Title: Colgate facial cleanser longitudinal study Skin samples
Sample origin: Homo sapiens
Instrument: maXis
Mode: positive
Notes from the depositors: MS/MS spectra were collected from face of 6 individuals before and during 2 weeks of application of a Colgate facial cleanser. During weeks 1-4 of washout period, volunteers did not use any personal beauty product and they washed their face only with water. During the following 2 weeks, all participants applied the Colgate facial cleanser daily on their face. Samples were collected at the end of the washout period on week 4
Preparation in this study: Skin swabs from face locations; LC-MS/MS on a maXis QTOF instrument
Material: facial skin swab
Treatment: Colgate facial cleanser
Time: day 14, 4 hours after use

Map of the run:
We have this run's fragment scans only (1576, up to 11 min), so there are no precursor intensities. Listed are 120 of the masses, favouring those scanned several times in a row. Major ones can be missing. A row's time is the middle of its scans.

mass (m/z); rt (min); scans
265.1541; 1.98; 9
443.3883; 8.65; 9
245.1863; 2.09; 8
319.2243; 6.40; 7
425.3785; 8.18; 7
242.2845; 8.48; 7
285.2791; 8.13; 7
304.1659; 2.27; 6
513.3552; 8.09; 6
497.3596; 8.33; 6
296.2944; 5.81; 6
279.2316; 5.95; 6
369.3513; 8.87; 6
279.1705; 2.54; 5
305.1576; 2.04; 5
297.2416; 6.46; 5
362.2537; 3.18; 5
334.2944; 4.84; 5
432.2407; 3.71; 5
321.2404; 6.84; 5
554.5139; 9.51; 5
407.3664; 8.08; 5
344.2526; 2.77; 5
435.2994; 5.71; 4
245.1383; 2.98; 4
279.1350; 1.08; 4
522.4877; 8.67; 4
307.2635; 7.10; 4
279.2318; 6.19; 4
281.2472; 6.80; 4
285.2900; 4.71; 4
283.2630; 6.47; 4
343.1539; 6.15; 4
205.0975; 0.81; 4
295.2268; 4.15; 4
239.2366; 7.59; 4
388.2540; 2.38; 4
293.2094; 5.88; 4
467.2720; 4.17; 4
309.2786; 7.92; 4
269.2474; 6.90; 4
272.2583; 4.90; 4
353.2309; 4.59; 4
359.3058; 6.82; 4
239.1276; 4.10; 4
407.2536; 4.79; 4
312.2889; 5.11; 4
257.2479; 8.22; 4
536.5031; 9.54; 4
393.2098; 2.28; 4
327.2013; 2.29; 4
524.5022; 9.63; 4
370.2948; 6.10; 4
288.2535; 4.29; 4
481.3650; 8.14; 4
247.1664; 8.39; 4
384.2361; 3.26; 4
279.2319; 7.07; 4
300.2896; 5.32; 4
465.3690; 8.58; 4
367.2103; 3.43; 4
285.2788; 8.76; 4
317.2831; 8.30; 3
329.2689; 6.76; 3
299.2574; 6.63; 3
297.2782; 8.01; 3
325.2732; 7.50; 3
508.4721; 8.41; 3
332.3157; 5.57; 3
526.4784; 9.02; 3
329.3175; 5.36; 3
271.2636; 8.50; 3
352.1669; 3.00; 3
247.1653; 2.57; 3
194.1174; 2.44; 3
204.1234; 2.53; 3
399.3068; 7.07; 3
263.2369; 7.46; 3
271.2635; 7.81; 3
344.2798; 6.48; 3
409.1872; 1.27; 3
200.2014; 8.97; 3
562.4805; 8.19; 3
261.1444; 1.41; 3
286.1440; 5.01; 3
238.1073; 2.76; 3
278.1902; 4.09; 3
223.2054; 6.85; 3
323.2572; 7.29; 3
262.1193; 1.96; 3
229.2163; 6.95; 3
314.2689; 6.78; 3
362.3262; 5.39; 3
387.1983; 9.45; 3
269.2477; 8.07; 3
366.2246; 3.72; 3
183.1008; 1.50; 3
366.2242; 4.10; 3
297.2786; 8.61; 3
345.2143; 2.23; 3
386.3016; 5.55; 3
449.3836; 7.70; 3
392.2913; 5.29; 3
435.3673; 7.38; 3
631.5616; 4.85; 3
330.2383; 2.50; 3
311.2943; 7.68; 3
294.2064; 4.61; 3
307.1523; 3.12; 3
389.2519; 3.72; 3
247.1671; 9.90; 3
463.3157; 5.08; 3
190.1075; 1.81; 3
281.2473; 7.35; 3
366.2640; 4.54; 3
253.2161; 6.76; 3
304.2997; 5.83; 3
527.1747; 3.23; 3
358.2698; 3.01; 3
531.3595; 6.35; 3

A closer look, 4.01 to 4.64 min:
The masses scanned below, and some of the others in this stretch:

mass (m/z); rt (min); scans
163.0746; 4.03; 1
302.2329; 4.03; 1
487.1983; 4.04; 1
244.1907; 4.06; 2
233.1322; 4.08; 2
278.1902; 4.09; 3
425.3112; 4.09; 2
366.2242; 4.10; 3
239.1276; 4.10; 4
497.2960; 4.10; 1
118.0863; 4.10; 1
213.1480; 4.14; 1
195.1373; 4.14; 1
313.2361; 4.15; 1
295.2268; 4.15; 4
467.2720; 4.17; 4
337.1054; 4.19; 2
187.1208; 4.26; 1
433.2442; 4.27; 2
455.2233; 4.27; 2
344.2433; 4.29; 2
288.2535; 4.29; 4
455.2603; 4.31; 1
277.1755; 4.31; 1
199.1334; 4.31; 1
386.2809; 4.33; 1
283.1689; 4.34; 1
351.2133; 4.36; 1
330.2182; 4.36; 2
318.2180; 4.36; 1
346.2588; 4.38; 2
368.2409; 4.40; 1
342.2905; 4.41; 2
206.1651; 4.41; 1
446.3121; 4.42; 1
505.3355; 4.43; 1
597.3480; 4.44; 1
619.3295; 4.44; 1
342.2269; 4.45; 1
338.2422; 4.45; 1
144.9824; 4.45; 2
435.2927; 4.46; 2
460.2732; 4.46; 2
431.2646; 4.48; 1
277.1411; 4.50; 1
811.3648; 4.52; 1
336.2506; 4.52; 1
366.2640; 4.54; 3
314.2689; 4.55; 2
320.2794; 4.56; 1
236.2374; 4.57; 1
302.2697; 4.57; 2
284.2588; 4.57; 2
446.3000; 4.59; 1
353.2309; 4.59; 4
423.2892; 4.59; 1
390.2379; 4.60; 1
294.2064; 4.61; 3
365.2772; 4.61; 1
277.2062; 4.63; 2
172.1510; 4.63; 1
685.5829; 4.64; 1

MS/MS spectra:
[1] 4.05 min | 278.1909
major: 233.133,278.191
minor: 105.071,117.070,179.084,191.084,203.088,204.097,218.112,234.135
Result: The ion is C20H24N+. Estimated probability 0.95. Class: Dibenzocycloheptenes. This scan alone may not settle the call.
Peak formulas, by exact mass:
105.071 C8H9+
117.070 C9H9+
191.084 C15H11+ (C5H13N lost)
233.133 C18H17+ (C2H7N lost)
278.191 C20H24N+ (precursor)

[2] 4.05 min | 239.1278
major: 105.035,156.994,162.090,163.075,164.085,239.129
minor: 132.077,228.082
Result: Ion C13H19O4+, likely [M+H]+ of C13H18O4; structure open. Estimated probability 0.85. Class: Benzene and substituted derivatives.
Peak formulas, by exact mass:
105.035 C7H5O+
163.075 C10H11O2+ (C3H8O2 lost)
239.129 C13H19O4+ (precursor)
Structure candidates for C13H18O4 [M+H]+, most likely first:
3-(3-hydroxypropoxy)propyl benzoate, O=C(OCCCOCCCO)c1ccccc1, p=17%
1-(2-hydroxypropoxy)propan-2-yl benzoate, CC(O)COCC(C)OC(=O)c1ccccc1, p=9%
1-(1-hydroxypropan-2-yloxy)propan-2-yl benzoate, CC(CO)OCC(C)OC(=O)c1ccccc1, p=7%
2-(2-hydroxypropoxy)propyl benzoate, CC(O)COC(C)COC(=O)c1ccccc1, p=6%
other, p=61%

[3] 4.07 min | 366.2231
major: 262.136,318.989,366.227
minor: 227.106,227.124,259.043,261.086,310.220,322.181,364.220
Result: Tentative composition C18H33NNaO5+. This ion alone may not settle the call.

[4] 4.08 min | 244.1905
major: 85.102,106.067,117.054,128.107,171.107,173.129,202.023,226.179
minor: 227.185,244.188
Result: The ion is C13H26NO3+. Estimated probability 0.93.
Peak formulas, by exact mass:
85.102 C6H13+
117.054 C5H9O3+
128.107 C7H14NO+
226.179 C13H24NO2+ (H2O lost)

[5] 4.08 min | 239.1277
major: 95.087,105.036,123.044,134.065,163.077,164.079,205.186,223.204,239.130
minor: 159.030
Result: Ion C13H19O4+, likely [M+H]+ of C13H18O4; structure open.

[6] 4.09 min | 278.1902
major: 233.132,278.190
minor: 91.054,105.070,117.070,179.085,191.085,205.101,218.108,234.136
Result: [M+H]+ of Amitriptyline (C20H23N); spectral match. c12ccccc1CCc1ccccc1C2=CCCN(C)C.
Peak formulas, by exact mass:
91.054 C7H7+ benzyl/tropylium
105.070 C8H9+
117.070 C9H9+
179.085 C14H11+ (C6H13N lost)
191.085 C15H11+ (C5H13N lost)
205.101 C16H13+ (piece *C=C1c2ccccc2CCc2ccccc21)
233.132 C18H17+ (C2H7N lost)
278.190 C20H24N+ (precursor)

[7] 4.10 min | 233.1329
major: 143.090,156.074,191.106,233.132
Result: Tentative composition C18H17+. This scan alone may not settle the call.

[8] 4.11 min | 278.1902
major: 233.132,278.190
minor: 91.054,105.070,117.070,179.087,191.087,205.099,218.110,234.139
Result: The ion is C20H24N+. Estimated probability 1.00. Class: Dibenzocycloheptenes.
Peak formulas, by exact mass:
91.054 C7H7+
105.070 C8H9+
117.070 C9H9+
179.087 C14H11+ (C6H13N lost)
191.087 C15H11+ (C5H13N lost)
233.132 C18H17+ (C2H7N lost)
278.190 C20H24N+ (precursor)

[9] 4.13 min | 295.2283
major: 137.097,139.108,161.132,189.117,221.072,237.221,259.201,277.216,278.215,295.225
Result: Tentative composition C18H31O3+. Estimated probability 0.69.
Peak formulas, by exact mass:
137.097 C9H13O+
161.132 C12H17+
237.221 C16H29O+ (C2H2O2 lost)
277.216 C18H29O2+ (H2O lost)
295.225 C18H31O3+ (precursor)

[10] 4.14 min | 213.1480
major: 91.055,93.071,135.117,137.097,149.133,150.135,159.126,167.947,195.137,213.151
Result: The ion is C12H21O3+. Estimated probability 0.98.
Peak formulas, by exact mass:
91.055 C7H7+
93.071 C7H9+
135.117 C10H15+ (C2H6O3 lost)
137.097 C9H13O+ (C3H8O2 lost)
149.133 C11H17+ (CH2O2 + H2O lost)
195.137 C12H19O2+ (H2O lost)

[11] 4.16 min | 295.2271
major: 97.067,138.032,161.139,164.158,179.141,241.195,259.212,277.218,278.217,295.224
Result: The ion is C18H31O3+.

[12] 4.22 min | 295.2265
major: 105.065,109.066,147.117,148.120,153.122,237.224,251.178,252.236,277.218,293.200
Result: Tentative composition C18H31O3+. Some main peaks are unassigned, so the spectrum may be mixed.

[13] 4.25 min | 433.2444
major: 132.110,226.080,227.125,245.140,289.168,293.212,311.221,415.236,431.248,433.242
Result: The ion is C21H37O9+. This scan alone may not settle the call.

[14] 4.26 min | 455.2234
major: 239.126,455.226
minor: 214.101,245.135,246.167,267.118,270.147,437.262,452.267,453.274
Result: Tentative composition C21H36NaO9+. This ion alone may not settle the call.

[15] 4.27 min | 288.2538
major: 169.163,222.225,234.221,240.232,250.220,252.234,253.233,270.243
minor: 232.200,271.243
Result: The ion is C16H34NO3+. This scan alone may not settle the call. Estimated probability 0.92.
Peak formulas, by exact mass:
234.221 C16H28N+ (3 H2O lost)
240.232 C15H30NO+ (CH4O2 lost)
252.234 C16H30NO+ (2 H2O lost)
270.243 C16H32NO2+ (H2O lost)

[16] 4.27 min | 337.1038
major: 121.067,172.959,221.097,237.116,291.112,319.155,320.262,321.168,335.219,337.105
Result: Tentative composition C18H18NaO5+. This ion alone may not settle the call. Some main peaks are unassigned, so the spectrum may be mixed.

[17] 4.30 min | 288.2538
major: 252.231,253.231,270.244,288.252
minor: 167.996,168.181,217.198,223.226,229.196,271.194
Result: Ion C16H34NO3+, likely [M+H]+ of C16H33NO3; structure open. Estimated probability 0.72.
Peak formulas, by exact mass:
252.231 C16H30NO+ (2 H2O lost)
270.244 C16H32NO2+ (H2O lost)
288.252 C16H34NO3+ (precursor)
Structure candidates for C16H33NO3 [M+H]+, most likely first:
2-(hydroxymethyl)-5-undecylpyrrolidine-3,4-diol, CCCCCCCCCCCC1NC(CO)C(O)C1O, p=8%
3-hydroxy-N-(2-hydroxyethyl)tetradecanamide, CCCCCCCCCCCC(O)CC(=O)NCCO (in silico), p=3%
other, p=89%

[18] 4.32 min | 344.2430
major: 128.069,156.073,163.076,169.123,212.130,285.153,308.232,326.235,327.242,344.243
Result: Tentative composition C18H34NO5+.

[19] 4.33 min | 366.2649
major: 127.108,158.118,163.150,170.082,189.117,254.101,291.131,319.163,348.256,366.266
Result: Tentative composition C21H36NO4+. This scan alone may not settle the call.

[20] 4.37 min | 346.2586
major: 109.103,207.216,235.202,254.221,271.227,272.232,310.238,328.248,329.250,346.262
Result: Ion C18H36NO5+, likely [M+H]+ of C18H35NO5; structure open. This scan alone may not settle the call. Estimated probability 0.73.
Peak formulas, by exact mass:
271.227 C16H31O3+ (C2H5NO2 lost)
310.238 C18H32NO3+ (2 H2O lost)
328.248 C18H34NO4+ (H2O lost)
346.262 C18H36NO5+ (precursor)

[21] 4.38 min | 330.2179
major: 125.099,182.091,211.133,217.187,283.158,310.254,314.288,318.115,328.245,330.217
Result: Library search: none. Formula: undetermined.

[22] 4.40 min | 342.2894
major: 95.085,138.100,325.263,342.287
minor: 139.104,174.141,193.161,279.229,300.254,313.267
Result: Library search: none. Formula: undetermined. Losses from the precursor: NH3 to 325.263. Fragments with one fitting formula: 95.085 C7H11+.

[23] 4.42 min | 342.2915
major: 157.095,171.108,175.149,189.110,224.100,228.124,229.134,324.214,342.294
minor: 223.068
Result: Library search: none. Formula: undetermined.

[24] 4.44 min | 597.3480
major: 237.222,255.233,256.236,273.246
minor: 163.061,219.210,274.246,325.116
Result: Ion C28H53O13+, likely [M+H]+ of C28H52O13; structure open. Estimated probability 0.97.
Peak formulas, by exact mass:
163.061 C6H11O5+
219.210 C16H27+
237.222 C16H29O+
255.233 C16H31O2+
325.116 C12H21O10+

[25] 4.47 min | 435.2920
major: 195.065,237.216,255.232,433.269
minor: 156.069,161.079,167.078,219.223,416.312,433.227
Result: Tentative composition C22H43O8+. This scan alone may not settle the call. Estimated probability 0.78.
Peak formulas, by exact mass:
195.065 C10H11O4+
255.232 C16H31O2+
Structure candidates for C22H42O8 [M+H]+, most likely first:
16-(beta-glucopyranosyloxy)hexadecanoic acid, O=C(O)CCCCCCCCCCCCCCCOC1OC(CO)C(O)C(O)C1O, p=14%
CCCCCCCCCCCC(=O)OCCCCOC1OC(CO)C(O)C(O)C1O, p=3%
other, p=83%

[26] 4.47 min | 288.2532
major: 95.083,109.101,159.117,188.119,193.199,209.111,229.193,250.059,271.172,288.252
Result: Tentative composition C16H34NO3+. This scan alone may not settle the call. Some main peaks are unassigned, so the spectrum may be mixed.

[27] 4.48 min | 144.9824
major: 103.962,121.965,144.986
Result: Likely iron adduct ion: FeC3H7NO2+. Estimated probability 0.95.

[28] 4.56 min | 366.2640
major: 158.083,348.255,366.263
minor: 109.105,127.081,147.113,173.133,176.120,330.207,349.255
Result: Tentative composition C21H36NO4+. Estimated probability 0.60.
Peak formulas, by exact mass:
173.133 C13H17+
348.255 C21H34NO3+ (H2O lost)
366.263 C21H36NO4+ (precursor)

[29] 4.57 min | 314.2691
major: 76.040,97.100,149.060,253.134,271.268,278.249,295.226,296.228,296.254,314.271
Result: Tentative composition C18H36NO3+.

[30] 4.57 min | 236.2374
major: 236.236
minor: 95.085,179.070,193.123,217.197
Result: Tentative composition C16H30N+.

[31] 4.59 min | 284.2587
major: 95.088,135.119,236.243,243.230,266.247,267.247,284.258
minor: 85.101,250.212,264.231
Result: Tentative composition C17H34NO2+. Estimated probability 0.84.
Peak formulas, by exact mass:
85.101 C6H13+
243.230 C15H31O2+ (C2H3N lost)
266.247 C17H32NO+ (H2O lost)
284.258 C17H34NO2+ (precursor)

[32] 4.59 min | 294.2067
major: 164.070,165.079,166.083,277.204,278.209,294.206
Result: Ion C17H28NO3+, likely [M+H]+ of C17H27NO3; structure open. Estimated probability 0.88.
Peak formulas, by exact mass:
164.070 C9H10NO2+

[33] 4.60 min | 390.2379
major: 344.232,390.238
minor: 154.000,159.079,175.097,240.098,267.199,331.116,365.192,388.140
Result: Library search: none. Ranked ion formulas (unconfirmed): C21H32N3O4+ 0.32. Losses from the precursor: CH2O2 to 344.232.

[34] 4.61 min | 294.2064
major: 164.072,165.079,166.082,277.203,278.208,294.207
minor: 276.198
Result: Ion C17H28NO3+, likely [M+H]+ of C17H27NO3; structure open. Estimated probability 0.89.
Peak formulas, by exact mass:
164.072 C9H10NO2+
276.198 C17H26NO2+ (H2O lost)
294.207 C17H28NO3+ (precursor)

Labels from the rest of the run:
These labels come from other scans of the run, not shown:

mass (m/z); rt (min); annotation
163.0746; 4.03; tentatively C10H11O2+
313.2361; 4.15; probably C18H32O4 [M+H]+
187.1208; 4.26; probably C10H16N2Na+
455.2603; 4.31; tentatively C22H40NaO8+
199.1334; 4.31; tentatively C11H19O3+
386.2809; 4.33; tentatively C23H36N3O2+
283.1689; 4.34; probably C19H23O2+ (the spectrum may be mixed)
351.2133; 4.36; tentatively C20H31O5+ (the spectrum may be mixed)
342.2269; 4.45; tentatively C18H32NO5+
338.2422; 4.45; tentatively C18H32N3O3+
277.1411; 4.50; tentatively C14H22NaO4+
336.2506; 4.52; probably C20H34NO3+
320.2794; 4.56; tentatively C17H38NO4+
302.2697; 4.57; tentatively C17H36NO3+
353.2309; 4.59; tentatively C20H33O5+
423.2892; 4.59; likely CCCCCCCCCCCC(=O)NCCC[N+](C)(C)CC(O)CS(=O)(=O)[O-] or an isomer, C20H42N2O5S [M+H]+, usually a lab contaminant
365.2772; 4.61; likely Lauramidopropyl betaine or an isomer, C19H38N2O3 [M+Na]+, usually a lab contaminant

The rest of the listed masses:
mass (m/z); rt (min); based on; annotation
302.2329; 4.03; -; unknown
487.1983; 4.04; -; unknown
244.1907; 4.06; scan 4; C13H26NO3+
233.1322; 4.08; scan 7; tentatively C18H17+
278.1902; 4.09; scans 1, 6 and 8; putatively Amitriptyline, C20H23N [M+H]+
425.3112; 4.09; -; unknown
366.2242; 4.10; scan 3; tentatively C18H33NNaO5+
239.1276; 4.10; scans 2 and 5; probably C13H18O4 [M+H]+
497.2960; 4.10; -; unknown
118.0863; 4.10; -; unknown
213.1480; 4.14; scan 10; C12H21O3+
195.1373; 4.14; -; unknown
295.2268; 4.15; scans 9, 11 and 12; tentatively C18H31O3+
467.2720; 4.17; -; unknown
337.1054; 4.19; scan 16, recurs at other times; tentatively C18H18NaO5+ (the spectrum may be mixed) (perhaps background, or a peak's tail)
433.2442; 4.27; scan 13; probably C21H37O9+
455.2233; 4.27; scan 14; tentatively C21H36NaO9+
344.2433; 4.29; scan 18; tentatively C18H34NO5+
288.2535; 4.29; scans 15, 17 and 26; probably C16H33NO3 [M+H]+
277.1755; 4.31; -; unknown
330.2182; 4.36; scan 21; unknown
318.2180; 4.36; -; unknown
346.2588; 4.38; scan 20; probably C18H35NO5 [M+H]+
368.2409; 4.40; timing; probably [M+Na]+ of the molecule that gives 346.2588 (C18H35NO5)
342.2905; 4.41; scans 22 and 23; unknown
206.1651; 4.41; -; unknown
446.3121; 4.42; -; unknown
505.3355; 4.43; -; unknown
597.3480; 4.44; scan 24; probably C28H52O13 [M+H]+
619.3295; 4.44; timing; probably [M+Na]+ of the molecule that gives 597.3480 (C28H52O13)
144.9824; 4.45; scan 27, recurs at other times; probably an iron adduct ion (perhaps background, or a peak's tail)
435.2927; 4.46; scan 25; tentatively C22H43O8+
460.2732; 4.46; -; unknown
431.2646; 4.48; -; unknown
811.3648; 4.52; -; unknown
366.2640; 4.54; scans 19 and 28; tentatively C21H36NO4+
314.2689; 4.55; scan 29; tentatively C18H36NO3+
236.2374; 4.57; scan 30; tentatively C16H30N+
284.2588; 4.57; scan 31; tentatively C17H34NO2+
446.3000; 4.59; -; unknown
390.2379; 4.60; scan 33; unknown
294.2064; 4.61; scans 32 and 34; probably C17H27NO3 [M+H]+
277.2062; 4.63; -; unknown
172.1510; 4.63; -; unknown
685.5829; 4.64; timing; probably [2M+H]+ of the molecule that gives 365.2772 (likely Lauramidopropyl betaine or an isomer), usually a lab contaminant

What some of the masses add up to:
- At 4.38 min, 2 masses probably come from one molecule, C18H35NO5: 346.2588 [M+H]+ and 368.2409 [M+Na]+.
- At 4.44 min, 2 masses probably come from one molecule, C28H52O13: 597.3480 [M+H]+ and 619.3295 [M+Na]+.
- At 4.61 min, 2 masses probably come from one molecule, likely Lauramidopropyl betaine or an isomer (C19H38N2O3), usually a lab contaminant: 365.2772 [M+Na]+ and 685.5829 [2M+H]+.